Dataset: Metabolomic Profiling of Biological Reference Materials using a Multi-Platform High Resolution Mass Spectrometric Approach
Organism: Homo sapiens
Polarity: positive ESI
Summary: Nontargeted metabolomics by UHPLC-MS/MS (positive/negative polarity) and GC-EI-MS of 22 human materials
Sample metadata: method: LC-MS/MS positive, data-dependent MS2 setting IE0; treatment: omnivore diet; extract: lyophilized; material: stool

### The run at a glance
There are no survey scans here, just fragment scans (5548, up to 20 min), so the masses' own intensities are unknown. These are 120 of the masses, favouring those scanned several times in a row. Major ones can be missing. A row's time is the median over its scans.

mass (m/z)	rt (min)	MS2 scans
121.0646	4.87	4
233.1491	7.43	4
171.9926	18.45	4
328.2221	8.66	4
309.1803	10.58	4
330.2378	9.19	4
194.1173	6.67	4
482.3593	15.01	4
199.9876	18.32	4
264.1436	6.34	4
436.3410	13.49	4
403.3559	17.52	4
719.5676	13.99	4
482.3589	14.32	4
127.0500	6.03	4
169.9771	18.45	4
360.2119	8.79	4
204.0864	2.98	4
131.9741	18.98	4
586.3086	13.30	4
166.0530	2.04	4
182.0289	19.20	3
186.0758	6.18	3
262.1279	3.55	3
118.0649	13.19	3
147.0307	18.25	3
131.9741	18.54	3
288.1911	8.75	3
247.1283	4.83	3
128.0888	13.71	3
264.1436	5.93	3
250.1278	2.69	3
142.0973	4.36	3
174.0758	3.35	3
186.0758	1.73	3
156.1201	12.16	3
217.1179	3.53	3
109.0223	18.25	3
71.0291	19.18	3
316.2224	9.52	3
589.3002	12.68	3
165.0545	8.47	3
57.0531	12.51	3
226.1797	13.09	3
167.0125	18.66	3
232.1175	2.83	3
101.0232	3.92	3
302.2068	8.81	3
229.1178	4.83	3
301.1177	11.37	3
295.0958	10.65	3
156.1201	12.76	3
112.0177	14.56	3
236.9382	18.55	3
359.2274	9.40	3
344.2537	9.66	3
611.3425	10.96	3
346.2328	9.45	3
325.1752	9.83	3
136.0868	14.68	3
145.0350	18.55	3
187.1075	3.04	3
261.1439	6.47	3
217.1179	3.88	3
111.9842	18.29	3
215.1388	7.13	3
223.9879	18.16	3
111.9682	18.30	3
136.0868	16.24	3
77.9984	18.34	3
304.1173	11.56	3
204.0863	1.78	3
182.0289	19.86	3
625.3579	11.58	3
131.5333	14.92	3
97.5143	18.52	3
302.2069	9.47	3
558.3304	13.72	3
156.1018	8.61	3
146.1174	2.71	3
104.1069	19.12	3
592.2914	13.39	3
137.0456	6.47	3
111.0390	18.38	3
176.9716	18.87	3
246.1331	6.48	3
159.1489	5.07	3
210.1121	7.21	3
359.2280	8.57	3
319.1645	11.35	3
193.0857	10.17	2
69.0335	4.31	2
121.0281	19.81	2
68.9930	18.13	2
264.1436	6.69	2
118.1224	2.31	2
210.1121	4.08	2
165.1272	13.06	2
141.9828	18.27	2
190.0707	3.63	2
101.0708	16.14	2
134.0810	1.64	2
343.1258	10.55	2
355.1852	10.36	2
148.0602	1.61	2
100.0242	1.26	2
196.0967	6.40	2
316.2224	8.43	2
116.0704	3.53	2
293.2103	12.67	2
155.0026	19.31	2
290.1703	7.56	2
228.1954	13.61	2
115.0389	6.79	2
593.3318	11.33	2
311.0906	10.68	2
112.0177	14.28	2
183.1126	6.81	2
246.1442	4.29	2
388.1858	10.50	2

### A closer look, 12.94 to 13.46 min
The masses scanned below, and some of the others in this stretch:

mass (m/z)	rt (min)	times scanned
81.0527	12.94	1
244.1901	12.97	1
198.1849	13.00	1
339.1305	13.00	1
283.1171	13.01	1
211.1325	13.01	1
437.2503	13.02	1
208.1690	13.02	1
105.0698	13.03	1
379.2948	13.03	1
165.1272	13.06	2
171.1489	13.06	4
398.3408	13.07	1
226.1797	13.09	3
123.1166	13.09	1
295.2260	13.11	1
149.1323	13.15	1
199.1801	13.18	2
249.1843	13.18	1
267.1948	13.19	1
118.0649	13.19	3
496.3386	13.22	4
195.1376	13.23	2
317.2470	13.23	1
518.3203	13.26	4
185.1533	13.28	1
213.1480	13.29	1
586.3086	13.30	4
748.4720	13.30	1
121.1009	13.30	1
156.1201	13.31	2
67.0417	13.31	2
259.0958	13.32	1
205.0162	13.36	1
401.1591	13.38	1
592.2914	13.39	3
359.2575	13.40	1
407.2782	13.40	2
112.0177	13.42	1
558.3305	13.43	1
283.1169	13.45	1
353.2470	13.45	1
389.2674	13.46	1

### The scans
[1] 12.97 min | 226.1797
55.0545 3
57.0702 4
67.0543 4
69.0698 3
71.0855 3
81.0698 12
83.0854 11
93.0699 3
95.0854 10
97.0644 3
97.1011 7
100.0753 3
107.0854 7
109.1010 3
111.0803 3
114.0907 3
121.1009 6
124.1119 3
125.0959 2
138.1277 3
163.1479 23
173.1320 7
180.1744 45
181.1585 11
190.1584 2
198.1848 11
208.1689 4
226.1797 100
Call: Ion formula C13H24NO2+; adduct and structure open. (p = 1.00).
Assigned peaks:
- 55.0545 C4H7+
- 57.0702 C4H9+
- 67.0543 C5H7+
- 69.0698 C5H9+
- 71.0855 C5H11+
- 81.0698 C6H9+
- 83.0854 C6H11+
- 93.0699 C7H9+
- 95.0854 C7H11+
- 97.0644 C6H9O+
- 97.1011 C7H13+
- 100.0753 C5H10NO+
- 107.0854 C8H11+
- 109.1010 C8H13+
- 111.0803 C7H11O+
- 114.0907 C6H12NO+
- 121.1009 C9H13+
- 124.1119 C8H14N+
- 125.0959 C8H13O+
- 138.1277 C9H16N+ loss of C4H8O2
- 163.1479 C12H19+ loss of CH5NO2
- 173.1320 C13H17+ loss of 2 H2O + NH3
- 180.1744 C12H22N+ loss of CH2O2
- 181.1585 C12H21O+ loss of CH3NO
- 190.1584 C13H20N+ loss of 2 H2O
- 198.1848 C12H24NO+ loss of CO
- 208.1689 C13H22NO+ loss of H2O
- 226.1797 precursor

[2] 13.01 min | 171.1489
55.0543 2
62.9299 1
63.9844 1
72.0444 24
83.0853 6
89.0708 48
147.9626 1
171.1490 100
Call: Ion C9H19N2O+, likely [M+H]+ of C9H18N2O; structure open. (p = 0.90).
Assigned peaks:
- 55.0543 C4H7+
- 72.0444 C3H6NO+ loss of C6H13N
- 83.0853 C6H11+ loss of C3H8N2O
- 89.0708 C3H9N2O+ loss of C6H10
- 171.1490 precursor
Structure candidates for C9H18N2O [M+H]+, most likely first:
- 3-Cyclohexyl-1,1-dimethylurea, CN(C)C(=O)NC1CCCCC1 0.28
- other 0.72

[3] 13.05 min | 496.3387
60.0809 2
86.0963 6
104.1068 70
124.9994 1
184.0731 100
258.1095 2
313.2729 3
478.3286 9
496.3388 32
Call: [M+H]+ of LPC 16:0, C24H50NO7P (rule-based lipid annotation).
Assigned peaks:
- 86.0963 C5H12N+
- 104.1068 C5H14NO+
- 184.0731 C5H15NO4P+
- 478.3286 C24H49NO6P+ loss of H2O
- 496.3388 precursor

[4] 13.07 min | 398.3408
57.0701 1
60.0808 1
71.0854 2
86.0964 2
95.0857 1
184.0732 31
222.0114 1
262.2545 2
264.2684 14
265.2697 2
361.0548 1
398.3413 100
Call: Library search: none. Formula: undetermined. Fragments with one fitting formula: 86.0964 C5H12N+, 71.0854 C5H11+.

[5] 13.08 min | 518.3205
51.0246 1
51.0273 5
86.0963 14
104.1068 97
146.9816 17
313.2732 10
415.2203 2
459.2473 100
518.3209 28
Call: Lipid LPC 16:0 (C24H50NO7P, [M+Na]+), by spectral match. Class: lysophosphatidylcholine.
Assigned peaks:
- 86.0963 C5H12N+
- 104.1068 C5H14NO+
- 146.9816 C2H5NaO4P+
- 313.2732 C19H37O3+
- 415.2203 C19H37NaO6P+
- 459.2473 C21H41NaO7P+ loss of C3H9N
- 518.3209 precursor

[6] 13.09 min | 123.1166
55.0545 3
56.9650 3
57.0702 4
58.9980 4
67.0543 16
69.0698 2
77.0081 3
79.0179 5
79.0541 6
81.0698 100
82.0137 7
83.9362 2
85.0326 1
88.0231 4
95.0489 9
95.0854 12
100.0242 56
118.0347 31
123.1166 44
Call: Ion formula probably C9H15+. (p = 0.83).
Assigned peaks:
- 57.0702 C4H9+ loss of C5H6
- 67.0543 C5H7+ loss of C4H8
- 79.0541 C6H7+ loss of C3H8
- 81.0698 C6H9+ loss of C3H6
- 95.0854 C7H11+ loss of C2H4
- 123.1166 precursor

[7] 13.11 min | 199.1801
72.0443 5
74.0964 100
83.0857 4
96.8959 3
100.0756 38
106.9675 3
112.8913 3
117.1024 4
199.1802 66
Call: Ion C11H23N2O+, likely [M+H]+ of C11H22N2O; structure open. (p = 0.95). Likely class: Organic carbonic acids and derivatives.
Assigned peaks:
- 72.0443 C3H6NO+
- 74.0964 C4H12N+
- 100.0756 C5H10NO+ loss of C6H13N
- 199.1802 precursor
Structure candidates for C11H22N2O [M+H]+, most likely first:
- 3-cyclohexyl-1,1-diethylurea, CCN(CC)C(=O)NC1CCCCC1 0.20
- other 0.80

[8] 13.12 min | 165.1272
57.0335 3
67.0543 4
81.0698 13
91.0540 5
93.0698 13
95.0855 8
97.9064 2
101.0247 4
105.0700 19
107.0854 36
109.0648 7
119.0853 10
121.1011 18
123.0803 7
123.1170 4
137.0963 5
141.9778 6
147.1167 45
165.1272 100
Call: Ion formula C11H17O+; adduct and structure open. (p = 1.00). Likely class: Organooxygen compounds.
Assigned peaks:
- 57.0335 C3H5O+
- 67.0543 C5H7+ loss of C6H10O
- 81.0698 C6H9+ loss of C5H8O
- 91.0540 C7H7+ loss of C4H10O
- 93.0698 C7H9+ loss of C4H8O
- 95.0855 C7H11+ loss of C4H6O
- 105.0700 C8H9+ loss of C3H8O
- 107.0854 C8H11+ loss of C3H6O
- 109.0648 C7H9O+ loss of C4H8
- 119.0853 C9H11+ loss of C2H6O
- 121.1011 C9H13+ loss of C2H4O
- 123.0803 C8H11O+ loss of C3H6
- 123.1170 C9H15+ loss of C2H2O
- 137.0963 C9H13O+ loss of C2H4
- 147.1167 C11H15+ loss of H2O
- 165.1272 precursor

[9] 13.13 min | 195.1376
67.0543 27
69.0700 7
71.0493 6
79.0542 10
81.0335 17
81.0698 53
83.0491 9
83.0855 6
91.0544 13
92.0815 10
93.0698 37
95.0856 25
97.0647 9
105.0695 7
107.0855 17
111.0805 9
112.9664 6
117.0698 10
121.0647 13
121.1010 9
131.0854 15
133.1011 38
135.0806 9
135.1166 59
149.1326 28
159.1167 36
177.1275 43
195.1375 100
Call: Ion formula C12H19O2+; adduct and structure open. (p = 1.00).
Assigned peaks:
- 67.0543 C5H7+
- 69.0700 C5H9+
- 71.0493 C4H7O+
- 79.0542 C6H7+
- 81.0335 C5H5O+
- 81.0698 C6H9+
- 83.0491 C5H7O+
- 83.0855 C6H11+
- 91.0544 C7H7+
- 93.0698 C7H9+
- 95.0856 C7H11+
- 97.0647 C6H9O+ loss of C6H10O
- 105.0695 C8H9+ loss of C4H10O2
- 107.0855 C8H11+ loss of C4H8O2
- 111.0805 C7H11O+ loss of C5H8O
- 117.0698 C9H9+
- 121.0647 C8H9O+ loss of C4H10O
- 121.1010 C9H13+ loss of C3H6O2
- 131.0854 C10H11+
- 133.1011 C10H13+ loss of C2H6O2
- 135.0806 C9H11O+ loss of C3H8O
- 135.1166 C10H15+ loss of C2H4O2
- 149.1326 C11H17+ loss of CH2O2
- 159.1167 C12H15+ loss of 2 H2O
- 177.1275 C12H17O+ loss of H2O
- 195.1375 precursor

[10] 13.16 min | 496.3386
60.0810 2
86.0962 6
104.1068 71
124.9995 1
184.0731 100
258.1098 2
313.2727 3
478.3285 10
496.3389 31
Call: lysophosphatidylcholine; LPC 16:0; C24H50NO7P; [M+H]+.
Assigned peaks:
- 86.0962 C5H12N+
- 104.1068 C5H14NO+
- 184.0731 C5H15NO4P+
- 478.3285 C24H49NO6P+ loss of H2O
- 496.3389 precursor

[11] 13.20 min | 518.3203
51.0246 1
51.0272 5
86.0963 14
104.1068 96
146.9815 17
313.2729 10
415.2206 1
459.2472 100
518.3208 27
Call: [M+Na]+ of LPC 16:0, C24H50NO7P; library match, given at the level the spectrum supports. (lysophosphatidylcholine).
Assigned peaks:
- 86.0963 C5H12N+
- 104.1068 C5H14NO+
- 146.9815 C2H5NaO4P+
- 313.2729 C19H37O3+
- 415.2206 C19H37NaO6P+
- 459.2472 C21H41NaO7P+ loss of C3H9N
- 518.3208 precursor

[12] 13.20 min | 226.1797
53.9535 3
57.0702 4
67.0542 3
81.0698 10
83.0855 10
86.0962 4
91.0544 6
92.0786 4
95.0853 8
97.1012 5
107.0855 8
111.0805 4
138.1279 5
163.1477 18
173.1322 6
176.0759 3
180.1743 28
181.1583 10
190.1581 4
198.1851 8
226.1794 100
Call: Ion formula C13H24NO2+; adduct and structure open. (p = 1.00).
Assigned peaks:
- 57.0702 C4H9+
- 67.0542 C5H7+
- 81.0698 C6H9+
- 83.0855 C6H11+
- 86.0962 C5H12N+
- 91.0544 C7H7+
- 95.0853 C7H11+
- 97.1012 C7H13+
- 107.0855 C8H11+
- 111.0805 C7H11O+
- 138.1279 C9H16N+ loss of C4H8O2
- 163.1477 C12H19+ loss of CH5NO2
- 173.1322 C13H17+ loss of 2 H2O + NH3
- 180.1743 C12H22N+ loss of CH2O2
- 181.1583 C12H21O+ loss of CH3NO
- 190.1581 C13H20N+ loss of 2 H2O
- 198.1851 C12H24NO+ loss of CO
- 226.1794 precursor

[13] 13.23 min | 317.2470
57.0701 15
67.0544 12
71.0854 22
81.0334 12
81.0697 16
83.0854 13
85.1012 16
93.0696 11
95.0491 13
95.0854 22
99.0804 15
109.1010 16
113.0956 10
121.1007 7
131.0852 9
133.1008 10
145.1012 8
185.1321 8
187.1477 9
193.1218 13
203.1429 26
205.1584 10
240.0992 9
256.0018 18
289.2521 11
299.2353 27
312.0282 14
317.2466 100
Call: Ion formula C21H33O2+; adduct and structure open. (p = 0.99).
Assigned peaks:
- 57.0701 C4H9+
- 67.0544 C5H7+
- 71.0854 C5H11+
- 81.0334 C5H5O+
- 81.0697 C6H9+
- 83.0854 C6H11+
- 85.1012 C6H13+
- 93.0696 C7H9+
- 95.0491 C6H7O+
- 95.0854 C7H11+
- 99.0804 C6H11O+
- 109.1010 C8H13+
- 113.0956 C7H13O+
- 121.1007 C9H13+
- 131.0852 C10H11+
- 133.1008 C10H13+
- 145.1012 C11H13+
- 185.1321 C14H17+
- 187.1477 C14H19+
- 193.1218 C12H17O2+
- 203.1429 C14H19O+
- 205.1584 C14H21O+
- 289.2521 C20H33O+ loss of CO
- 317.2466 precursor

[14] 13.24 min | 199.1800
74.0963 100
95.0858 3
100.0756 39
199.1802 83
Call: Ion C11H23N2O+, likely [M+H]+ of C11H22N2O; structure open. (p = 0.96). Likely class: Organic carbonic acids and derivatives.
Assigned peaks:
- 74.0963 C4H12N+
- 100.0756 C5H10NO+ loss of C6H13N
- 199.1802 precursor
Structure candidates for C11H22N2O [M+H]+, most likely first:
- 3-cyclohexyl-1,1-diethylurea, CCN(CC)C(=O)NC1CCCCC1 0.47
- other 0.53

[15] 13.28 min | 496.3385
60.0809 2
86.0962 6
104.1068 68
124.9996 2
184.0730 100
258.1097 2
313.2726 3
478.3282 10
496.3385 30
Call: LPC 16:0, C24H50NO7P, [M+H]+; lysophosphatidylcholine by its class-specific fragments.
Assigned peaks:
- 86.0962 C5H12N+
- 104.1068 C5H14NO+
- 184.0730 C5H15NO4P+
- 478.3282 C24H49NO6P+ loss of H2O
- 496.3385 precursor

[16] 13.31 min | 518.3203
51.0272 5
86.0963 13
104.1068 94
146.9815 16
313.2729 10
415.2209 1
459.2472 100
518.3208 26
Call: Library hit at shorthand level: LPC 16:0 | C24H50NO7P | [M+Na]+. Compound class: lysophosphatidylcholine.
Assigned peaks:
- 86.0963 C5H12N+
- 104.1068 C5H14NO+
- 146.9815 C2H5NaO4P+
- 313.2729 C19H37O3+
- 415.2209 C19H37NaO6P+
- 459.2472 C21H41NaO7P+ loss of C3H9N
- 518.3208 precursor

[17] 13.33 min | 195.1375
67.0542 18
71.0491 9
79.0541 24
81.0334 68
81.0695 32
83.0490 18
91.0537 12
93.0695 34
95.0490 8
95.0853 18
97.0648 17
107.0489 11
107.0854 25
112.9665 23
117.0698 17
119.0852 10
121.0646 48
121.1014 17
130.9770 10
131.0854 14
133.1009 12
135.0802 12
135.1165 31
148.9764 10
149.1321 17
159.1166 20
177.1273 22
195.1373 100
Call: Ion formula C12H19O2+; adduct and structure open. (p = 1.00).
Assigned peaks:
- 67.0542 C5H7+
- 71.0491 C4H7O+
- 79.0541 C6H7+
- 81.0334 C5H5O+
- 81.0695 C6H9+
- 83.0490 C5H7O+
- 91.0537 C7H7+
- 93.0695 C7H9+
- 95.0490 C6H7O+
- 95.0853 C7H11+
- 97.0648 C6H9O+ loss of C6H10O
- 107.0489 C7H7O+ loss of C5H12O
- 107.0854 C8H11+ loss of C4H8O2
- 117.0698 C9H9+
- 119.0852 C9H11+ loss of C3H8O2
- 121.0646 C8H9O+ loss of C4H10O
- 121.1014 C9H13+ loss of C3H6O2
- 131.0854 C10H11+
- 133.1009 C10H13+ loss of C2H6O2
- 135.0802 C9H11O+ loss of C3H8O
- 135.1165 C10H15+ loss of C2H4O2
- 149.1321 C11H17+ loss of CH2O2
- 159.1166 C12H15+ loss of 2 H2O
- 177.1273 C12H17O+ loss of H2O
- 195.1373 precursor

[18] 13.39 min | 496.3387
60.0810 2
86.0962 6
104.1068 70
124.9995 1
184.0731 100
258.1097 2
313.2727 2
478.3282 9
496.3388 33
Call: Lipid: LPC 16:0 (C24H50NO7P, [M+H]+).
Assigned peaks:
- 86.0962 C5H12N+
- 104.1068 C5H14NO+
- 184.0731 C5H15NO4P+
- 478.3282 C24H49NO6P+ loss of H2O
- 496.3388 precursor

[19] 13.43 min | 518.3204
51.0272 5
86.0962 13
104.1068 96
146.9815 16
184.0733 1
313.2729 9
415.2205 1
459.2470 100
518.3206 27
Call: LPC 16:0, C24H50NO7P, [M+Na]+ (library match). (lysophosphatidylcholine).
Assigned peaks:
- 86.0962 C5H12N+
- 104.1068 C5H14NO+
- 146.9815 C2H5NaO4P+
- 313.2729 C19H37O3+
- 415.2205 C19H37NaO6P+
- 459.2470 C21H41NaO7P+ loss of C3H9N
- 518.3206 precursor

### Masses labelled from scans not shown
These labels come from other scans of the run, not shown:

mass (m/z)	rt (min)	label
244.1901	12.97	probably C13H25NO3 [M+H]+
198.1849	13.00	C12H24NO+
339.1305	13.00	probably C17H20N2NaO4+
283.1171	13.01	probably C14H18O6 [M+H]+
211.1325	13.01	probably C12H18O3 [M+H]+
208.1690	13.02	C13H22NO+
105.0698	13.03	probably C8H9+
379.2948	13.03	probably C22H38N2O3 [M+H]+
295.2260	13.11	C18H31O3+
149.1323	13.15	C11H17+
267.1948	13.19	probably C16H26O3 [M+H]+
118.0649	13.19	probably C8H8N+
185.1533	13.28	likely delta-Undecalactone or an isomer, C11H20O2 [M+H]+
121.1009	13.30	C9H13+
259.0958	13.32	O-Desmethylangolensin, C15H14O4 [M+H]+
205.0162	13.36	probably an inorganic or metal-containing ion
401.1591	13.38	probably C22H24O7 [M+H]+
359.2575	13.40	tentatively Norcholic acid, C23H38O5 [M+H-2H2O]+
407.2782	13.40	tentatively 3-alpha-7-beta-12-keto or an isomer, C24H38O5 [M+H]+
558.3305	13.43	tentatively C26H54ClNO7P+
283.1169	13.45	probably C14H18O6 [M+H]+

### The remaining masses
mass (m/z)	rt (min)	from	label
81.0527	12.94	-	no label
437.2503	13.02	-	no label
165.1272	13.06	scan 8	C11H17O+
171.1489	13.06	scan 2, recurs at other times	probably C9H18N2O [M+H]+ (perhaps background, or a peak's tail)
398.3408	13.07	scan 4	no label
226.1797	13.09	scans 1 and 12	C13H24NO2+
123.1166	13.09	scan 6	tentatively C9H15+
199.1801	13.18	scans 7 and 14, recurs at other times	probably C11H22N2O [M+H]+ (perhaps background, or a peak's tail)
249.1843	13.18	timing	probably [M+H-H2O]+ of the molecule that gives 267.1948 (C16H26O3)
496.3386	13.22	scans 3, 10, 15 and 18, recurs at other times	LPC 16:0, C24H50NO7P [M+H]+ (perhaps background, or a peak's tail)
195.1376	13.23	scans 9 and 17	C12H19O2+
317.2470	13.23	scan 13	C21H33O2+
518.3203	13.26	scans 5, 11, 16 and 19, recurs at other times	putatively LPC 16:0, C24H50NO7P [M+Na]+ (perhaps background, or a peak's tail)
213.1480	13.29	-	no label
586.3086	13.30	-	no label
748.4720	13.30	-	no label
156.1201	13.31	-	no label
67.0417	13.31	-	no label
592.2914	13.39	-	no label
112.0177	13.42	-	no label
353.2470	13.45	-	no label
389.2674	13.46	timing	probably [M+H-H2O]+ of the molecule that gives 407.2782 (tentatively 3-alpha-7-beta-12-keto or an isomer)

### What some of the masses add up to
- At 13.19 min, 2 masses probably come from one molecule, C16H26O3: 267.1948 [M+H]+ and 249.1843 [M+H-H2O]+.
- At 13.40 min, 2 masses probably come from one molecule, tentatively 3-alpha-7-beta-12-keto or an isomer (C24H38O5): 407.2782 [M+H]+ and 389.2674 [M+H-H2O]+.